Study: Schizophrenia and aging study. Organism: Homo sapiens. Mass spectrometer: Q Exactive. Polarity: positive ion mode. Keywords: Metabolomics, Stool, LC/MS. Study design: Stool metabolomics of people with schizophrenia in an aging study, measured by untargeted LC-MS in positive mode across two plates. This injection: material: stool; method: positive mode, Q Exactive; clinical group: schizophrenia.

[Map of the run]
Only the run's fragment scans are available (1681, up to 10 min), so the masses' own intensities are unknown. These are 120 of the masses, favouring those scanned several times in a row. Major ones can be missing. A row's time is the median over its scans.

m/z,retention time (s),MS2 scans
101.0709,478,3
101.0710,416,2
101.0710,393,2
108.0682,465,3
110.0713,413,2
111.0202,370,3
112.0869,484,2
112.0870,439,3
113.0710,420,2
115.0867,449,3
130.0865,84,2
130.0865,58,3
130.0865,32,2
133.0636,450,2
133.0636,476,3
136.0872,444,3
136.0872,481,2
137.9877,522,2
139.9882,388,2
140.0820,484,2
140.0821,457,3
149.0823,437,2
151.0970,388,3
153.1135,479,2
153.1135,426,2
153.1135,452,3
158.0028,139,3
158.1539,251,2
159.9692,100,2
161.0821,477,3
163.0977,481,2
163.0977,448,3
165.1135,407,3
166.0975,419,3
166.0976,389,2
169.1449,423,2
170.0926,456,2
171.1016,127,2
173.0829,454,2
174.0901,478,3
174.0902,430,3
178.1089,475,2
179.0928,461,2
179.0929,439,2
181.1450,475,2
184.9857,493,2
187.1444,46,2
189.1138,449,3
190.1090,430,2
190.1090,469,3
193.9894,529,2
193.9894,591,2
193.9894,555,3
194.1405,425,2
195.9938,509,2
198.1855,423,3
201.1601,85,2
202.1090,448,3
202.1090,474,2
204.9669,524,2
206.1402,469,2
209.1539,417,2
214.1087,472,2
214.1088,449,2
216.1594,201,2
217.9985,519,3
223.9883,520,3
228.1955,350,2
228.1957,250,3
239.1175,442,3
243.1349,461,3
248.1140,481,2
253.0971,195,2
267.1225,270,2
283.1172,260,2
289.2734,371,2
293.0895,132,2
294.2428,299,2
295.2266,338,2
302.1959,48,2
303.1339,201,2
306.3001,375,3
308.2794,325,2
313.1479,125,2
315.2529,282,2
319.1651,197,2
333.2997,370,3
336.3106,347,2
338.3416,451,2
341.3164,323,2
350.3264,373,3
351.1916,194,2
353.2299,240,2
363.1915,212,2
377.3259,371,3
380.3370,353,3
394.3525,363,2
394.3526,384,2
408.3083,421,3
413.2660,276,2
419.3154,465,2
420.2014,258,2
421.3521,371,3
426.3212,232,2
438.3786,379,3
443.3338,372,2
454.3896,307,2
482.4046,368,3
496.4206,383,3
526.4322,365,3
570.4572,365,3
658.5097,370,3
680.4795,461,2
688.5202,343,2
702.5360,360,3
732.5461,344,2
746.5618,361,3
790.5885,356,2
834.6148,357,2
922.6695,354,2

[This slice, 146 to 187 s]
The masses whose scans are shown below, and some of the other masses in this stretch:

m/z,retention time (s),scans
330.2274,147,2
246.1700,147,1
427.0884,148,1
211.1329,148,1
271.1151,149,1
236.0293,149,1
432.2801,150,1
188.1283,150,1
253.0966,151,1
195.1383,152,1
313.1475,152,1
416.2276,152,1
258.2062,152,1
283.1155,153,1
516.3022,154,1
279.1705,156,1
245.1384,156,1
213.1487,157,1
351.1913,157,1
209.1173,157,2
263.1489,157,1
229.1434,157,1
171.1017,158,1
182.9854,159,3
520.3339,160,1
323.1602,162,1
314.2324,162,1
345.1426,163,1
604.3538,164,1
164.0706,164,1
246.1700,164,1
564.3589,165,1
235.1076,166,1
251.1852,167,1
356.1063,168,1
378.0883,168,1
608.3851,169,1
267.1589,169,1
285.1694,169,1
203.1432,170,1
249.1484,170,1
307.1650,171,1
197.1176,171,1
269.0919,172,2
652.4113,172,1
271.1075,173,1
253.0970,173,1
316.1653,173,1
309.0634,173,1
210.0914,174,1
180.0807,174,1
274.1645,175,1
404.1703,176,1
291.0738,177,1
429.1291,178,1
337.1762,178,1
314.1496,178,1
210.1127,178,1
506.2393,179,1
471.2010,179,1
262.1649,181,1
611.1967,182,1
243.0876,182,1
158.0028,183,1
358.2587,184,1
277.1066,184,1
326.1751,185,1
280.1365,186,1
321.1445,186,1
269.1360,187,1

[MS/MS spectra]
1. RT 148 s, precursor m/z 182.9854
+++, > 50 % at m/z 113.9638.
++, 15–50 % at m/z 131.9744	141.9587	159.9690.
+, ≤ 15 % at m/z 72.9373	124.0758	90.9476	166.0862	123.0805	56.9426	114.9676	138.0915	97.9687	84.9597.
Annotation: Reads as inorganic or metal-containing ion.

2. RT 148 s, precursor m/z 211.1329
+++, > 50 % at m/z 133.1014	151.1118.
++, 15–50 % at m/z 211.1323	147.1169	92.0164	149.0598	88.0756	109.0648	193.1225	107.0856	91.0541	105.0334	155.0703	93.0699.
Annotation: Likely Jasmonic acid, CCC=CCC1C(=O)CCC1CC(=O)O (C12H18O3, [M+H]+).
Structure candidates for C12H18O3 [M+H]+, most likely first:
  Jasmonic acid, CCC=CCC1C(=O)CCC1CC(=O)O 79%
  something else 21%
Peaks:
  91.0541 = C7H7+
  93.0699 = C7H9+
  105.0334 = C7H5O+
  107.0856 = C8H11+
  109.0648 = C7H9O+
  133.1014 = C10H13+ (C2H6O3 lost)
  147.1169 = C11H15+ (CH2O2 + H2O lost)
  149.0598 = C9H9O2+
  151.1118 = C10H15O+ from *C1CCC(=O)C1CC=CCC
  155.0703 = C8H11O3+ from *CC1C(=O)CCC1CC(=O)O
  193.1225 = C12H17O2+ (H2O lost)
  211.1323 = C12H19O3+ (precursor)

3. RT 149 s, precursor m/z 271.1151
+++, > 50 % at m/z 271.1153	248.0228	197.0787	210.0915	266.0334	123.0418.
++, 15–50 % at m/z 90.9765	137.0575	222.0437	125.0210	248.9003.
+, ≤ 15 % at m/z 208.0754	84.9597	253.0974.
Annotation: No annotation.

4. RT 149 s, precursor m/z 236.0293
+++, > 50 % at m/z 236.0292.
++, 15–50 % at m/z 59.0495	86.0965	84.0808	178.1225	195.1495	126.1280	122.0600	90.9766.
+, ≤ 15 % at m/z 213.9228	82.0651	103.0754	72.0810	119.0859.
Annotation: Ranked ion formulas (unconfirmed): C5H12NNaO6P+, score 0.10.

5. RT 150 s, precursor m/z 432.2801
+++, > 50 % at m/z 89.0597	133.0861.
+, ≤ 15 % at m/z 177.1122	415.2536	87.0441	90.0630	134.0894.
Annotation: Likely Nonaethylene glycol, OCCOCCOCCOCCOCCOCCOCCOCCOCCO (C18H38O10, [M+NH4]+).
Structure candidates for C18H38O10 [M+NH4]+, most likely first:
  Nonaethylene glycol, OCCOCCOCCOCCOCCOCCOCCOCCOCCO 88%
  something else 12%
Peaks:
  87.0441 = C4H7O2+
  89.0597 = C4H9O2+ from *CCOCCO
  133.0861 = C6H13O3+ from *CCOCCOCCO
  177.1122 = C8H17O4+ from *CCOCCOCCOCCO
  415.2536 = C18H39O10+ (NH3 lost)

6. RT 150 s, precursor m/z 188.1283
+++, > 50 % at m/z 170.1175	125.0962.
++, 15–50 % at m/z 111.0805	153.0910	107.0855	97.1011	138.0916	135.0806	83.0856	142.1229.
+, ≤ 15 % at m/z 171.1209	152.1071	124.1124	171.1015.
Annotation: [M+H]+ of C9H17NO3; best candidate, uncertain: 9-amino-9-oxononanoic acid, NC(=O)CCCCCCCC(=O)O. Class: Fatty Acyls.
Structure candidates for C9H17NO3 [M+H]+, most likely first:
  9-amino-9-oxononanoic acid, NC(=O)CCCCCCCC(=O)O 50%
  8-amino-7-oxononanoic acid, CC(N)C(=O)CCCCCC(=O)O 7%
  8-amino-2-methyl-8-oxooctanoic acid, CC(CCCCCC(N)=O)C(=O)O 5%
  something else 38%
Peaks:
  83.0856 = C6H11+
  97.1011 = C7H13+ (C2H5NO3 lost)
  107.0855 = C8H11+
  111.0805 = C7H11O+ (C2H7NO2 lost)
  124.1124 = C8H14N+ (CH2O2 + H2O lost)
  125.0962 = C8H13O+ (CH5NO2 lost)
  135.0806 = C9H11O+ (2 H2O + NH3 lost)
  138.0916 = C8H12NO+
  142.1229 = C8H16NO+ (CH2O2 lost)
  152.1071 = C9H14NO+ (2 H2O lost)
  153.0910 = C9H13O2+ (H2O + NH3 lost)
  170.1175 = C9H16NO2+ (H2O lost)
  171.1015 = C9H15O3+ (NH3 lost)

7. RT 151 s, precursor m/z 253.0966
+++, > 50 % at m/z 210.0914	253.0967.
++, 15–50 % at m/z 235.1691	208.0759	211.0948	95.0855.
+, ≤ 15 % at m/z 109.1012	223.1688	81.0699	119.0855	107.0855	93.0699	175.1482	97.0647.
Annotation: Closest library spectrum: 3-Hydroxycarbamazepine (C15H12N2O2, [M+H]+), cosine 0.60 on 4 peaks; too weak to name it. Ranked ion formulas (unconfirmed): C15H13N2O2+, score 0.35. Precursor loses HNCO to 210.0914, CH3NO to 208.0759. Fragments with one fitting formula: 119.0855 C9H11+, 107.0855 C8H11+, 97.0647 C6H9O+, 95.0855 C7H11+, 93.0699 C7H9+, 81.0699 C6H9+.

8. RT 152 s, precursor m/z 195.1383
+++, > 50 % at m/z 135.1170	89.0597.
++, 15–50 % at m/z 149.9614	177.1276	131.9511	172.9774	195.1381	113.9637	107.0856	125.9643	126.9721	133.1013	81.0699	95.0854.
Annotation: Ion formula probably C12H19O2+. A better scan would help confirm this.
Peaks:
  81.0699 = C6H9+
  95.0854 = C7H11+
  107.0856 = C8H11+ (C4H8O2 lost)
  133.1013 = C10H13+ (C2H6O2 lost)
  135.1170 = C10H15+ (C2H4O2 lost)
  177.1276 = C12H17O+ (H2O lost)
  195.1381 = C12H19O2+ (precursor)

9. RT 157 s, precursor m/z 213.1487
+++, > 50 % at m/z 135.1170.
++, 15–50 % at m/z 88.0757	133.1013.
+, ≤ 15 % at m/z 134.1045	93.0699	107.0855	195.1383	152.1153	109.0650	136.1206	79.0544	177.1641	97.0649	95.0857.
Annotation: [M+H]+ of C12H20O3; best candidate, uncertain: Dihydrojasmonic Acid, CCCCCC1C(=O)CCC1CC(=O)O.
Structure candidates for C12H20O3 [M+H]+, most likely first:
  Dihydrojasmonic Acid, CCCCCC1C(=O)CCC1CC(=O)O 55%
  CCC=CCC1CCC(O)C1CC(=O)O 3%
  something else 42%
Peaks:
  79.0544 = C6H7+
  93.0699 = C7H9+
  95.0857 = C7H11+
  97.0649 = C6H9O+
  107.0855 = C8H11+
  109.0650 = C7H9O+
  133.1013 = C10H13+
  135.1170 = C10H15+ (C2H6O3 lost)
  195.1383 = C12H19O2+ (H2O lost)

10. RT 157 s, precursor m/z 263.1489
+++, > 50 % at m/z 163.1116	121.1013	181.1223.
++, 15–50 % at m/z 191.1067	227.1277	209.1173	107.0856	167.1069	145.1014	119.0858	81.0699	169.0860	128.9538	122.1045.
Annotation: Likely formula C12H22O6 ([M+H]+, ion C12H23O6+).
Peaks:
  81.0699 = C6H9+
  107.0856 = C8H11+
  119.0858 = C9H11+
  121.1013 = C9H13+
  145.1014 = C11H13+
  163.1116 = C11H15O+
  167.1069 = C10H15O2+
  169.0860 = C9H13O3+
  181.1223 = C11H17O2+
  191.1067 = C12H15O2+
  209.1173 = C12H17O3+ (3 H2O lost)
  227.1277 = C12H19O4+ (2 H2O lost)

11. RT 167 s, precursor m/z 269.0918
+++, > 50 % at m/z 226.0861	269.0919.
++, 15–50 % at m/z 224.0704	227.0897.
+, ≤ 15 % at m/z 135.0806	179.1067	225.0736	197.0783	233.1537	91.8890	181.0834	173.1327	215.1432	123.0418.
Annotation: Likely formula C15H12N2O3 ([M+H]+, ion C15H13N2O3+). A better scan would help confirm this.
Structure candidates for C15H12N2O3 [M+H]+, most likely first:
  NC(=O)N1c2ccccc2C(=O)Cc2cccc(O)c21 (in silico) 10%
  2,3-Dihydroxycarbamazepine, NC(=O)N1c2ccccc2C=Cc2cc(O)c(O)cc21 3%
  5,6-dihydroxybenzo[b][1]benzazepine-11-carboxamide, NC(=O)N1c2ccccc2C(O)=C(O)c2ccccc21 3%
  something else 84%
Peaks:
  224.0704 = C14H10NO2+ (CH3NO lost)
  226.0861 = C14H12NO2+ (HNCO lost)
  269.0919 = C15H13N2O3+ (precursor)

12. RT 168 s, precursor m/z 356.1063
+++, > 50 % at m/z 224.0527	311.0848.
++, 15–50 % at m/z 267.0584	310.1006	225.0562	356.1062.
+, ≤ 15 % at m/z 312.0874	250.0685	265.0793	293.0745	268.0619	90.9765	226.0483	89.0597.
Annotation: Ranked ion formulas (unconfirmed): C18H18N3O3S+, score 0.70; C12H19N3NaO8+, score 0.30. If right, neutral C18H17N3O3S, [M+H]+. If C18H18N3O3S+: assigned product ions: 311.0848 C17H15N2O2S+, 310.1006 C17H16N3OS+, 293.0745 C17H13N2OS+, 267.0584 C15H11N2OS+, 265.0793 C16H13N2S+, 250.0685 C16H12NS+, 224.0527 C14H10NS+. Precursor loses CH3NO to 311.0848, CH2O2 to 310.1006.

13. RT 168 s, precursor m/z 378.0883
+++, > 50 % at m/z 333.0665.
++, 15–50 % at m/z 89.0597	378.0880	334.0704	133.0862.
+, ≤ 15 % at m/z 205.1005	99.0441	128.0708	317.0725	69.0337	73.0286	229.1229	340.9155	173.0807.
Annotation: Precursor loses CH3NO to 333.0665. Fragments with one fitting formula: 173.0807 C8H13O4+, 133.0862 C6H13O3+, 128.0708 C6H10NO2+, 99.0441 C5H7O2+, 89.0597 C4H9O2+, 73.0286 C3H5O2+, 69.0337 C4H5O+. Possible markers: 133.0862 (polyethylene glycol unit), 89.0597 (polyethylene glycol unit).

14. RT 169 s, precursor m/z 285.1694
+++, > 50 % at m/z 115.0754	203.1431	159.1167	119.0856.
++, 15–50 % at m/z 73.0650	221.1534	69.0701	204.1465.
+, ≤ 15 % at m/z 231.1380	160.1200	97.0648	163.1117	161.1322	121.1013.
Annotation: Likely formula C15H24O5 ([M+H]+, ion C15H25O5+).
Peaks:
  69.0701 = C5H9+
  73.0650 = C4H9O+
  97.0648 = C6H9O+
  115.0754 = C6H11O2+
  119.0856 = C9H11+
  121.1013 = C9H13+
  159.1167 = C12H15+
  161.1322 = C12H17+
  163.1117 = C11H15O+
  203.1431 = C14H19O+
  221.1534 = C14H21O2+ (CH2O2 + H2O lost)
  231.1380 = C15H19O2+ (3 H2O lost)

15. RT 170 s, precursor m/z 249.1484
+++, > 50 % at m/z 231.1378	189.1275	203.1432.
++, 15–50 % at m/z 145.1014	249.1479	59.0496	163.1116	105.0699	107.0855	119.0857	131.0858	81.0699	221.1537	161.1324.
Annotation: Elutes with scan 14, and together they fit one molecule, C15H24O5, as [M+H]+ there and [M+H-2H2O]+ here. The ion is then C15H21O3+.
Peaks:
  59.0496 = C3H7O+
  81.0699 = C6H9+
  105.0699 = C8H9+
  107.0855 = C8H11+
  119.0857 = C9H11+
  131.0858 = C10H11+
  145.1014 = C11H13+
  161.1324 = C12H17+ (C3H4O3 lost)
  163.1116 = C11H15O+ (C4H6O2 lost)
  189.1275 = C13H17O+ (C2H4O2 lost)
  203.1432 = C14H19O+ (CH2O2 lost)
  221.1537 = C14H21O2+ (CO lost)
  231.1378 = C15H19O2+ (H2O lost)
  249.1479 = C15H21O3+ (precursor)

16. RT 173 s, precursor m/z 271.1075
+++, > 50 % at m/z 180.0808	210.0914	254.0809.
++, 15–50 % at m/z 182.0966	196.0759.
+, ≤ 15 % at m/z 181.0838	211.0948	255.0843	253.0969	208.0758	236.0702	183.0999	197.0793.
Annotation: [M+H]+, C15H14N2O3, NC(=O)N1c2ccccc2C(O)C(O)c2ccccc21, 10,11-Dihydro-10,11-dihydroxycarbamazepine [level 2] No standard was run, so an isomer is possible.
Peaks:
  180.0808 = C13H10N+ (C2H5NO3 lost)
  182.0966 = C13H12N+ (C2H3NO3 lost)
  208.0758 = C14H10NO+ (CH5NO2 lost)
  210.0914 = C14H12NO+ (CH3NO2 lost)
  236.0702 = C15H10NO2+ (H2O + NH3 lost)
  253.0969 = C15H13N2O2+ (H2O lost)
  254.0809 = C15H12NO3+ (NH3 lost)

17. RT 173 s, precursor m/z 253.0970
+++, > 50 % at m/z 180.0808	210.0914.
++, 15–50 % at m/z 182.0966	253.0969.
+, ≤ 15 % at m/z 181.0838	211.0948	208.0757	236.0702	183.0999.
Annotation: Appears at about the same time as scan 16, and the two masses fit one molecule, C15H14N2O3, as [M+H]+ there and [M+H-H2O]+ here. Without that clue: [M+H]+, C15H12N2O2, NC(=O)N1c2ccccc2C2OC2c2ccccc21, Carbamazepine-10,11-epoxide [level 2] Ambiguous: 2-Hydroxycarbamazepine (NC(=O)N1c2ccccc2C=Cc2cc(O)ccc21) fits too.
Peaks:
  180.0808 = C13H10N+ (C2H3NO2 lost)
  182.0966 = C13H12N+ (C2HNO2 lost)
  208.0757 = C14H10NO+ (CH3NO lost)
  210.0914 = C14H12NO+ (HNCO lost)
  236.0702 = C15H10NO2+ (NH3 lost)
  253.0969 = C15H13N2O2+ (precursor)

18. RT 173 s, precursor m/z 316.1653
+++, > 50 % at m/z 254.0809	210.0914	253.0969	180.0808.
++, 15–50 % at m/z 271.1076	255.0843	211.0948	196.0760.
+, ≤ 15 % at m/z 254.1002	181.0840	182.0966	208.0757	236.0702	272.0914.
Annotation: Ion formula probably C17H22N3O3+. This ion alone may not settle the call.
Peaks:
  180.0808 = C13H10N+
  182.0966 = C13H12N+
  196.0760 = C13H10NO+
  208.0757 = C14H10NO+
  210.0914 = C14H12NO+
  253.0969 = C15H13N2O2+
  271.1076 = C15H15N2O3+ (C2H7N lost)

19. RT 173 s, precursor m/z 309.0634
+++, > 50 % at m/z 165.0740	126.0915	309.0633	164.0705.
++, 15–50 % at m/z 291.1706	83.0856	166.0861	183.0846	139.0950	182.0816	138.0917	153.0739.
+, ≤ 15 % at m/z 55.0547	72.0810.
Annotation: Comes out with scan 16, and together they fit one molecule, C15H14N2O3, as [M+H]+ there and [M+K]+ here. The ion is then C15H14KN2O3+.

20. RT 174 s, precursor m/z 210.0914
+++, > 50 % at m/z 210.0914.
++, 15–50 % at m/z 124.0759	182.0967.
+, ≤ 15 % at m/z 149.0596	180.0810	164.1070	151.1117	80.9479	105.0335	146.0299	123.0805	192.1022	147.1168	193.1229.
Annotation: Composition C14H12NO+; not identified further. A better scan would help confirm this.

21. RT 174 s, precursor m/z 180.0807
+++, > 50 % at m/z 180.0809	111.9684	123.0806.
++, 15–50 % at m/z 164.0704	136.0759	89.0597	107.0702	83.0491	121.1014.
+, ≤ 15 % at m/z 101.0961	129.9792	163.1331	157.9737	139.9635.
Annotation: Composition C13H10N+; not identified further. May be an in-source fragment. Much of the strong signal is not assigned to this ion.

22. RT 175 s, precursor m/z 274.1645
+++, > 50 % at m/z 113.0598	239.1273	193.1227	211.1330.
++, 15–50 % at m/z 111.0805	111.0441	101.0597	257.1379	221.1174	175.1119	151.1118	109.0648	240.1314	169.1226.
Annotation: Composition C13H24NO5+; not identified further.
Peaks:
  101.0597 = C5H9O2+
  109.0648 = C7H9O+
  111.0441 = C6H7O2+
  111.0805 = C7H11O+
  113.0598 = C6H9O2+
  151.1118 = C10H15O+
  169.1226 = C10H17O2+
  175.1119 = C12H15O+
  193.1227 = C12H17O2+
  211.1330 = C12H19O3+ (CH5NO2 lost)
  221.1174 = C13H17O3+ (2 H2O + NH3 lost)
  239.1273 = C13H19O4+ (H2O + NH3 lost)
  257.1379 = C13H21O5+ (NH3 lost)

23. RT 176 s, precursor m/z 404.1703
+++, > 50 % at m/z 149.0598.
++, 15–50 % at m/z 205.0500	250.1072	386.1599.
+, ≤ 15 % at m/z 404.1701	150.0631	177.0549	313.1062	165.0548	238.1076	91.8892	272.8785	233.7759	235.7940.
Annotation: Composition C21H26NO7+; not identified further.
Peaks:
  149.0598 = C9H9O2+
  165.0548 = C9H9O3+
  177.0549 = C10H9O3+
  205.0500 = C11H9O4+
  238.1076 = C12H16NO4+
  250.1072 = C13H16NO4+
  386.1599 = C21H24NO6+ (H2O lost)
  404.1701 = C21H26NO7+ (precursor)

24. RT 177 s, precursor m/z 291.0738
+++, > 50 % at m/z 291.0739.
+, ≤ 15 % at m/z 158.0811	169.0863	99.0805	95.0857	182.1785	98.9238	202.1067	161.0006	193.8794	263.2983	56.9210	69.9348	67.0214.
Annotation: Composition C15H12N2NaO3+; not identified further. This ion alone may not settle the call.

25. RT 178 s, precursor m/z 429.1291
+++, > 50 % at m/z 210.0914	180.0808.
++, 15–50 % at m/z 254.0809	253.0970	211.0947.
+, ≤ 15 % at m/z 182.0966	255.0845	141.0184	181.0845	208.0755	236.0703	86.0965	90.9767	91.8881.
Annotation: Likely formula C21H20N2O8 ([M+H]+, ion C21H21N2O8+). Class: Benzazepines.
Structure candidates for C21H20N2O8 [M+H]+, most likely first:
  O=C(O)C1OC(NC(=O)N2c3ccccc3C3OC3c3ccccc32)C(O)C(O)C1O 41%
  O=C1Cc2ccccc2N(C(=O)NC2OC(C(=O)O)C(O)C(O)C2O)c2ccccc21 12%
  NC(=O)N1c2ccccc2C=C(OC2OC(C(=O)O)C(O)C(O)C2O)c2ccccc21 9%
  something else 38%
Peaks:
  141.0184 = C6H5O4+
  180.0808 = C13H10N+
  182.0966 = C13H12N+
  208.0755 = C14H10NO+
  210.0914 = C14H12NO+
  236.0703 = C15H10NO2+
  253.0970 = C15H13N2O2+
  254.0809 = C15H12NO3+

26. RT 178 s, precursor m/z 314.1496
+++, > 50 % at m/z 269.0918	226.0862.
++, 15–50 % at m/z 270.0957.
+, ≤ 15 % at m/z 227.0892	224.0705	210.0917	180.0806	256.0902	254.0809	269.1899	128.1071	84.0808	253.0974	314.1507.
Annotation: Ranked ion formulas (unconfirmed): C17H20N3O3+, score 0.51. If right, neutral C17H19N3O3, [M+H]+. If C17H20N3O3+: assigned ions: 269.0918 C15H13N2O3+, 254.0809 C15H12NO3+, 253.0974 C15H13N2O2+, 226.0862 C14H12NO2+, 224.0705 C14H10NO2+, 210.0917 C14H12NO+, 180.0806 C13H10N+, 128.1071 C7H14NO+, 84.0808 C5H10N+. Precursor loses C2H7N to 269.0918.

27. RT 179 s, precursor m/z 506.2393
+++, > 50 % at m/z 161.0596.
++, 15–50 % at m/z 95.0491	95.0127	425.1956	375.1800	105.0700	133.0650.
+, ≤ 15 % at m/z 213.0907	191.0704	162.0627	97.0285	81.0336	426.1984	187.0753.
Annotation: Likely formula C26H32O9 ([M+NH4]+, ion C26H36NO9+).
Structure candidates for C26H32O9 [M+NH4]+, most likely first:
  Limonoate A-ring-lactone, CC1(C)OC2CC(=O)OCC23C1CC(=O)C1(C)C3CCC(C)(C(O)c2ccoc2)C12OC2C(=O)O 7%
  CC1(C)OC(=O)CC(O)C2(C)C1CC(=O)C1(C)C2C(O)CC2(C)C(c3ccoc3)OC(=O)C3OC321 4%
  something else 89%
Peaks:
  81.0336 = C5H5O+
  95.0127 = C5H3O2+
  95.0491 = C6H7O+
  97.0285 = C5H5O2+
  105.0700 = C8H9+
  133.0650 = C9H9O+
  161.0596 = C10H9O2+
  187.0753 = C12H11O2+
  191.0704 = C11H11O3+
  213.0907 = C14H13O2+
  375.1800 = C21H27O6+
  425.1956 = C25H29O6+

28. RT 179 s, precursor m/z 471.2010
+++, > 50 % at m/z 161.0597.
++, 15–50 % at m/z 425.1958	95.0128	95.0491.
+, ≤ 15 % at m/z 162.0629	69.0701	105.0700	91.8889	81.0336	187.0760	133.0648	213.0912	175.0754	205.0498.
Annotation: Appears at about the same time as scan 27, and the two masses fit one molecule, C26H32O9, as [M+NH4]+ there and [M+H-H2O]+ here. Without that clue: Formula C26H30O8, ion [M+H]+. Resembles Limonin (CC1(C)OC2CC(=O)OCC23C1CC(=O)C1(C)C3CCC2(C)C(c3ccoc3)OC(=O)C3OC321) but not peak for peak; possibly an isomer.
Peaks:
  69.0701 = C5H9+
  81.0336 = C5H5O+
  95.0128 = C5H3O2+
  95.0491 = C6H7O+
  105.0700 = C8H9+
  133.0648 = C9H9O+
  161.0597 = C10H9O2+
  175.0754 = C11H11O2+
  187.0760 = C12H11O2+
  205.0498 = C11H9O4+
  213.0912 = C14H13O2+
  425.1958 = C25H29O6+ (CH2O2 lost)

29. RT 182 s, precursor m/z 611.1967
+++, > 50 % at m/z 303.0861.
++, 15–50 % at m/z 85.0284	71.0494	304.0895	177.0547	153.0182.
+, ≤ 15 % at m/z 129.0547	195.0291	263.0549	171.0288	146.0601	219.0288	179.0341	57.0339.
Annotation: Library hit: Hesperidin; C28H34O15; [M+H]+; COc1ccc(C2CC(=O)c3c(O)cc(OC4OC(COC5OC(C)C(O)C(O)C5O)C(O)C(O)C4O)cc3O2)cc1O. Alternative with the same formula: Neohesperidin (COc1ccc(C2CC(=O)c3c(O)cc(OC4OC(CO)C(O)C(O)C4OC4OC(C)C(O)C(O)C4O)cc3O2)cc1O).
Peaks:
  57.0339 = C3H5O+
  71.0494 = C4H7O+
  85.0284 = C4H5O2+
  129.0547 = C6H9O3+
  153.0182 = C7H5O4+
  177.0547 = C10H9O3+
  179.0341 = C9H7O4+
  195.0291 = C9H7O5+
  219.0288 = C11H7O5+
  263.0549 = C13H11O6+
  303.0861 = C16H15O6+

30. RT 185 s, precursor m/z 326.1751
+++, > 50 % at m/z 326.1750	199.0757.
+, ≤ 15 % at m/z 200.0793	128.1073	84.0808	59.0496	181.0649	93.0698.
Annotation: Composition C20H24NO3+; not identified further.
Peaks:
  84.0808 = C5H10N+
  128.1073 = C7H14NO+
  199.0757 = C13H11O2+
  326.1750 = C20H24NO3+ (precursor)

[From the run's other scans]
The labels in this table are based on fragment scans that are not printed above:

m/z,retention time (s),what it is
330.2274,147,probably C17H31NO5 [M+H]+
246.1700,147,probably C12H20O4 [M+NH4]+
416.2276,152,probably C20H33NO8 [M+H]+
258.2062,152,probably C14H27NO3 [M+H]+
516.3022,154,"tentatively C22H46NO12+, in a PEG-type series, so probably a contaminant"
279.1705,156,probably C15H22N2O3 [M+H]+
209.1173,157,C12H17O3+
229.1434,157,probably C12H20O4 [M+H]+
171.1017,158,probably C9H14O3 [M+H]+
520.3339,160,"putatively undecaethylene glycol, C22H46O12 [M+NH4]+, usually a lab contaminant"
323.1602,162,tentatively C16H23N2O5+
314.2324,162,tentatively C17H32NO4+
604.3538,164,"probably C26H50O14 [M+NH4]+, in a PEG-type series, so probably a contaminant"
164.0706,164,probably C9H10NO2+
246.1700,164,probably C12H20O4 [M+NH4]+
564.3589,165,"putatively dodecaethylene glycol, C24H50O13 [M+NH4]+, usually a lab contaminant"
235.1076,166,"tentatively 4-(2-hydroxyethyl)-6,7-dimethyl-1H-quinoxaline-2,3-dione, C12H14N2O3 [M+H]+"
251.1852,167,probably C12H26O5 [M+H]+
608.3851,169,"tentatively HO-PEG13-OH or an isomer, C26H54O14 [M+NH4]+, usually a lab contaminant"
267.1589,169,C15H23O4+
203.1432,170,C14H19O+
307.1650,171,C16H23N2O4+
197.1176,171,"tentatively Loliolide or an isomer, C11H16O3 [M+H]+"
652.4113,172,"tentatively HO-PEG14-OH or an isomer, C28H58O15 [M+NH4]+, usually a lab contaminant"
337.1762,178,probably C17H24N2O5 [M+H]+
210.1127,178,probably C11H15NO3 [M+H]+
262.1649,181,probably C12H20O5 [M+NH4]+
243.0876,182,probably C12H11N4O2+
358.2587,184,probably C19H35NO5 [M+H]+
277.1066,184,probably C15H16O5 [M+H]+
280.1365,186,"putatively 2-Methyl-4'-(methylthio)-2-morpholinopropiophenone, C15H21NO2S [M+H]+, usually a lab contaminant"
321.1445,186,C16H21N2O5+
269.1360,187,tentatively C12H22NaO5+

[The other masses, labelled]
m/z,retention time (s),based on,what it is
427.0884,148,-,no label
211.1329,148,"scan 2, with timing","likely Jasmonic acid, C12H18O3 [M+H]+, though it may just be [M+H-H2O]+ of the molecule that gives 246.1700 (C12H20O4)"
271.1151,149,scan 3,no label
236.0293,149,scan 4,no label
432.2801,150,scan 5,"likely Nonaethylene glycol, C18H38O10 [M+NH4]+, usually a lab contaminant"
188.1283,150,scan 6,"tentatively 9-amino-9-oxononanoic acid, C9H17NO3 [M+H]+"
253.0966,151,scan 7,no label
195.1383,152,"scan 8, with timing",probably [M+H-H2O]+ of the molecule that gives 213.1487 (tentatively Dihydrojasmonic Acid)
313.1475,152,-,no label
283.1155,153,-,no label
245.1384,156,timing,probably [M+H-H2O]+ of the molecule that gives 263.1489 (C12H22O6)
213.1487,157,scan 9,"tentatively Dihydrojasmonic Acid, C12H20O3 [M+H]+"
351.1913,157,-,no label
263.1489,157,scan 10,probably C12H22O6 [M+H]+
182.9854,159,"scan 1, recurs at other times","probably an inorganic or metal-containing ion (perhaps background, or a peak's tail)"
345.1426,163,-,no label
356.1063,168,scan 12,no label
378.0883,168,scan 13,no label
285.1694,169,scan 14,probably C15H24O5 [M+H]+
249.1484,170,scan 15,C15H21O3+
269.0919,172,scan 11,probably C15H12N2O3 [M+H]+
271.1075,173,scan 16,"putatively 10,11-Dihydro-10,11-dihydroxycarbamazepine, C15H14N2O3 [M+H]+"
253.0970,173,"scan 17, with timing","putatively Carbamazepine-10,11-epoxide or an isomer, C15H12N2O2 [M+H]+, though it may just be [M+H-H2O]+ of the molecule that gives 271.1075 (putatively 10,11-Dihydro-10,11-dihydroxycarbamazepine)"
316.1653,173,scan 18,tentatively C17H22N3O3+
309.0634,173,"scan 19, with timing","probably [M+K]+ of the molecule that gives 271.1075 (putatively 10,11-Dihydro-10,11-dihydroxycarbamazepine)"
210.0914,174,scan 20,probably C14H12NO+
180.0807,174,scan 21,probably C13H10N+ (the spectrum may be mixed)
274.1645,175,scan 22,C13H24NO5+
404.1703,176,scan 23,C21H26NO7+
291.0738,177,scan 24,probably C15H12N2NaO3+
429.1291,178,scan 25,probably C21H20N2O8 [M+H]+
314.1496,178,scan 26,no label
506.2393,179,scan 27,probably C26H32O9 [M+NH4]+
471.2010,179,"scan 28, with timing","tentatively Limonin or an isomer, C26H30O8 [M+H]+, though it may just be [M+H-H2O]+ of the molecule that gives 506.2393 (C26H32O9)"
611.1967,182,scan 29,"putatively Hesperidin or an isomer, C28H34O15 [M+H]+"
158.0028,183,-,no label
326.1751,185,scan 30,C20H24NO3+

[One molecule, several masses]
- At 157 s, 2 masses probably come from one molecule, tentatively Dihydrojasmonic Acid (C12H20O3): 213.1487 [M+H]+ and 195.1383 [M+H-H2O]+.
- At 157 s, 2 masses probably come from one molecule, C12H22O6: 263.1489 [M+H]+ and 245.1384 [M+H-H2O]+.
- At 173 s, 2 masses probably come from one molecule, putatively 10,11-Dihydro-10,11-dihydroxycarbamazepine (C15H14N2O3): 271.1075 [M+H]+ and 309.0634 [M+K]+.